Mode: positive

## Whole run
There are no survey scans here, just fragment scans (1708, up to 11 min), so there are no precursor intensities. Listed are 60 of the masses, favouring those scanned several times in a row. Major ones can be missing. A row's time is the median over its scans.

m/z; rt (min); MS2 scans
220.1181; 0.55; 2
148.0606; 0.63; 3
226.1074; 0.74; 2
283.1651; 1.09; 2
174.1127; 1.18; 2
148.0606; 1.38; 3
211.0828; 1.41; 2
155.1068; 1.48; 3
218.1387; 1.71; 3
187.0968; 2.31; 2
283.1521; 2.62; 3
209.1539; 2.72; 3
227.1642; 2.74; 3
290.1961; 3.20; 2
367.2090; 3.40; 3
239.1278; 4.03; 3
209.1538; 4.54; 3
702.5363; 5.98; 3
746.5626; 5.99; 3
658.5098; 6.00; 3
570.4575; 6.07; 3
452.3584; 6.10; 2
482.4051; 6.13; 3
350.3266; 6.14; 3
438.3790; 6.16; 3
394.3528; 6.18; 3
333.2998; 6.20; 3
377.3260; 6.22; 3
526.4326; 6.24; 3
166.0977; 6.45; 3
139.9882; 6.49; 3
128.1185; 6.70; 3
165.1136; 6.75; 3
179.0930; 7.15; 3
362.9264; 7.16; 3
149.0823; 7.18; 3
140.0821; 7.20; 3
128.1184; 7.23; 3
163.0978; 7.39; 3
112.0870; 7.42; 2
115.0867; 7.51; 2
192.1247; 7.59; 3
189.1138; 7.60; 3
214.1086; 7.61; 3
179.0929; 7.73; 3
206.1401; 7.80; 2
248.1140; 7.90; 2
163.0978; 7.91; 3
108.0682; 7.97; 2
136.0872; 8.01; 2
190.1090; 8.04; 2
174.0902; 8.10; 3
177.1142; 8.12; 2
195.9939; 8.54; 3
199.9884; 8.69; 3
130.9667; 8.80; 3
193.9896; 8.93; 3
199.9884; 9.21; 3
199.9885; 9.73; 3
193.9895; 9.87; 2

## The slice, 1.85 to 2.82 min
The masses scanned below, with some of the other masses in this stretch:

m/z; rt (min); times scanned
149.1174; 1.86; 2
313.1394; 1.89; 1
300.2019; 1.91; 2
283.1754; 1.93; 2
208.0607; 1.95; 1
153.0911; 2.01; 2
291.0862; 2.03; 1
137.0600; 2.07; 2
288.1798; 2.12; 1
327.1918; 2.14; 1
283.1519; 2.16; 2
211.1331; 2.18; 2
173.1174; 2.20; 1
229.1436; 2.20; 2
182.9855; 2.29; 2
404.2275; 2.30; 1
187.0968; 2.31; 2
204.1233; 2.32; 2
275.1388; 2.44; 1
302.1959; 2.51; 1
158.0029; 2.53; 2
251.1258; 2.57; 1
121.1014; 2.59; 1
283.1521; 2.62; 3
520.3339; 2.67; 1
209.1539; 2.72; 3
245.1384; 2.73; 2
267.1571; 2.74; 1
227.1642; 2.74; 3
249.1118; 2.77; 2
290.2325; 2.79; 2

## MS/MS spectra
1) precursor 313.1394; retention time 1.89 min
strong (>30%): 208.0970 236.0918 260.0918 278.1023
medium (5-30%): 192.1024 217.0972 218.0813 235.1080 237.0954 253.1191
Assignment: Likely formula C14H20N2O6 ([M+H]+, ion C14H21N2O6+). Estimated probability 0.83.
Peak formulas, by exact mass: 192.1024 C11H14NO2+; 208.0970 C11H14NO3+; 217.0972 C12H13N2O2+; 218.0813 C12H12NO3+; 235.1080 C12H15N2O3+ loss of C2H6O3; 236.0918 C12H14NO4+ loss of C2H7NO2; 253.1191 C12H17N2O4+ loss of C2H4O2; 260.0918 C14H14NO4+ loss of 2 H2O + NH3; 278.1023 C14H16NO5+ loss of H2O + NH3

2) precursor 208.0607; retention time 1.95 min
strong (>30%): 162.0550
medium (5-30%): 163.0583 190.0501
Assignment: Likely formula C10H9NO4 ([M+H]+, ion C10H10NO4+). Estimated probability 0.91.
Peak formulas, by exact mass: 162.0550 C9H8NO2+ loss of CH2O2; 190.0501 C10H8NO3+ loss of H2O

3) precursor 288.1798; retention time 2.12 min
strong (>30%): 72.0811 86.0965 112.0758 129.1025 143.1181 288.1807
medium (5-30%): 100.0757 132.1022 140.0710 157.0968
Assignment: Fragments with one fitting formula: 143.1181 C7H15N2O+, 140.0710 C7H10NO2+, 132.1022 C6H14NO2+, 129.1025 C6H13N2O+, 112.0758 C6H10NO+, 100.0757 C5H10NO+, 86.0965 C5H12N+, 72.0811 C4H10N+.

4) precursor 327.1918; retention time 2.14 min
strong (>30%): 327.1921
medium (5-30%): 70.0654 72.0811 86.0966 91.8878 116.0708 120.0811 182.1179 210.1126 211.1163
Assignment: Likely formula C16H26N2O5 ([M+H]+, ion C16H27N2O5+). Estimated probability 0.82. Class: Carboxylic acids and derivatives. A better scan would help confirm this.
Peak formulas, by exact mass: 70.0654 C4H8N+; 72.0811 C4H10N+; 86.0966 C5H12N+; 116.0708 C5H10NO2+; 120.0811 C8H10N+; 182.1179 C10H16NO2+; 210.1126 C11H16NO3+; 327.1921 C16H27N2O5+ precursor

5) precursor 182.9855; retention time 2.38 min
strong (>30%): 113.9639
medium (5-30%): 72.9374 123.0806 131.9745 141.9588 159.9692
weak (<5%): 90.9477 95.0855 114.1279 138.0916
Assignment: Likely inorganic or metal-containing ion. Estimated probability 0.80.

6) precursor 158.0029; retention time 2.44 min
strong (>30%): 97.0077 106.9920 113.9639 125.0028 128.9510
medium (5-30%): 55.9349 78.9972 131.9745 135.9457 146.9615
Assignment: Reads as iron adduct ion (FeC5H10O2+). A better scan would help confirm this. Estimated probability 0.95.

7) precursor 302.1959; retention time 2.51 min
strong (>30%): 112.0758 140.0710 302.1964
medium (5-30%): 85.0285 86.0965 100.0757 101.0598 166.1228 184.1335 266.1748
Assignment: Likely formula C15H27NO5 ([M+H]+, ion C15H28NO5+). Estimated probability 0.88.
Peak formulas, by exact mass: 85.0285 C4H5O2+; 86.0965 C5H12N+; 100.0757 C5H10NO+; 101.0598 C5H9O2+; 112.0758 C6H10NO+; 140.0710 C7H10NO2+; 166.1228 C10H16NO+; 184.1335 C10H18NO2+; 266.1748 C15H24NO3+ loss of 2 H2O; 302.1964 C15H28NO5+ precursor

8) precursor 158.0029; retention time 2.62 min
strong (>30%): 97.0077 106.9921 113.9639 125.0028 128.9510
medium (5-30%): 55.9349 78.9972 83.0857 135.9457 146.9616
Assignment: Reads as iron adduct ion (FeC5H10O2+). A better scan would help confirm this. Estimated probability 0.95.

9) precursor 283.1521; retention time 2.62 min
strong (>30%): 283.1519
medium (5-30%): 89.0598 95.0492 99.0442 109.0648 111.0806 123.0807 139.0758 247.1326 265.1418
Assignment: Likely formula C13H24O5 ([M+Na]+, ion C13H24NaO5+). A better scan would help confirm this. Estimated probability 0.76.
Peak formulas, by exact mass: 89.0598 C4H9O2+; 95.0492 C6H7O+; 99.0442 C5H7O2+; 109.0648 C7H9O+; 111.0806 C7H11O+; 123.0807 C8H11O+; 139.0758 C8H11O2+; 265.1418 C13H22NaO4+ loss of H2O; 283.1519 C13H24NaO5+ precursor

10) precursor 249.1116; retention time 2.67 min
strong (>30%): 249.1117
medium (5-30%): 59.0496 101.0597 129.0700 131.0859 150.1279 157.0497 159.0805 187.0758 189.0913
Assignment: Ion formula C14H17O4+; adduct and structure open. A better scan would help confirm this. Estimated probability 0.96.
Peak formulas, by exact mass: 59.0496 C3H7O+; 101.0597 C5H9O2+; 129.0700 C10H9+; 131.0859 C10H11+; 157.0497 C7H9O4+ loss of C7H8; 159.0805 C11H11O+ loss of C3H6O3; 187.0758 C12H11O2+ loss of C2H6O2; 189.0913 C12H13O2+ loss of C2H4O2; 249.1117 C14H17O4+ precursor

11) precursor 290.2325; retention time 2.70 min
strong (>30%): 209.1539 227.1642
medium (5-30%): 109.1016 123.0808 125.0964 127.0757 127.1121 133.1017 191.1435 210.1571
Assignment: Likely formula C15H28O4 ([M+NH4]+, ion C15H32NO4+). Estimated probability 0.79.
Peak formulas, by exact mass: 109.1016 C8H13+; 123.0808 C8H11O+; 125.0964 C8H13O+; 127.0757 C7H11O2+; 127.1121 C8H15O+; 133.1017 C10H13+; 191.1435 C13H19O+; 209.1539 C13H21O2+; 227.1642 C13H23O3+

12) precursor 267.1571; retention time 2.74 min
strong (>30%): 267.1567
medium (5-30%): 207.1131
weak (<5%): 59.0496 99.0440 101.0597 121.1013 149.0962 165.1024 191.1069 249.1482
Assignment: Best ion formula, uncertain: C13H24NaO4+. A better scan would help confirm this. Estimated probability 0.70.
Peak formulas, by exact mass: 59.0496 C3H7O+; 99.0440 C5H7O2+; 101.0597 C5H9O2+; 121.1013 C9H13+; 149.0962 C10H13O+; 267.1567 C13H24NaO4+ precursor

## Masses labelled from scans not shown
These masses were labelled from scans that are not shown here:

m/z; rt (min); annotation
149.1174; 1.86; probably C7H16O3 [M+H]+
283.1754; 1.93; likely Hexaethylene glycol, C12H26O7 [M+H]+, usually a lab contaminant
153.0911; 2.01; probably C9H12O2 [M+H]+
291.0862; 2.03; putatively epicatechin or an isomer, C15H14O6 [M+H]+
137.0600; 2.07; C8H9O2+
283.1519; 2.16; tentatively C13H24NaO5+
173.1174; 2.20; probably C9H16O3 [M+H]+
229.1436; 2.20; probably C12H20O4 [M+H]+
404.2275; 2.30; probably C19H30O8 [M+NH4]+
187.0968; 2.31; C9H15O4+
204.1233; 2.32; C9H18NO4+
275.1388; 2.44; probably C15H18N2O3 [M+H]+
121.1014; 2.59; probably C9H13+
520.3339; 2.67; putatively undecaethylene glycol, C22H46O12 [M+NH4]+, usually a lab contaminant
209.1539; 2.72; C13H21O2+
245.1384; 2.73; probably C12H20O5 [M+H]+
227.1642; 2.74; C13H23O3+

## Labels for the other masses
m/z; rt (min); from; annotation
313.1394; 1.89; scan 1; probably C14H20N2O6 [M+H]+
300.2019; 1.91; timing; probably [M+NH4]+ of the molecule that gives 283.1754 (likely Hexaethylene glycol), usually a lab contaminant
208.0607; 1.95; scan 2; probably C10H9NO4 [M+H]+
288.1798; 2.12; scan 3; not assigned
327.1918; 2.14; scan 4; probably C16H26N2O5 [M+H]+
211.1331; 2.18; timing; probably [M+H-H2O]+ of the molecule that gives 229.1436 (C12H20O4)
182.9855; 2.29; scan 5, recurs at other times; probably an inorganic or metal-containing ion (perhaps background, or a peak's tail)
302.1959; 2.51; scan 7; probably C15H27NO5 [M+H]+
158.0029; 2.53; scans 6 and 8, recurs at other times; probably an iron adduct ion (perhaps background, or a peak's tail)
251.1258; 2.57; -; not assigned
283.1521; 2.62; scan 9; probably C13H24O5 [M+Na]+
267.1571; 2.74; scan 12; tentatively C13H24NaO4+
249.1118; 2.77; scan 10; probably C14H17O4+
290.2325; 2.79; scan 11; probably C15H28O4 [M+NH4]+

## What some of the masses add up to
- At 1.93 min, 2 masses probably come from one molecule, likely Hexaethylene glycol (C12H26O7), usually a lab contaminant: 283.1754 [M+H]+ and 300.2019 [M+NH4]+.
- At 2.20 min, 2 masses probably come from one molecule, C12H20O4: 229.1436 [M+H]+ and 211.1331 [M+H-H2O]+.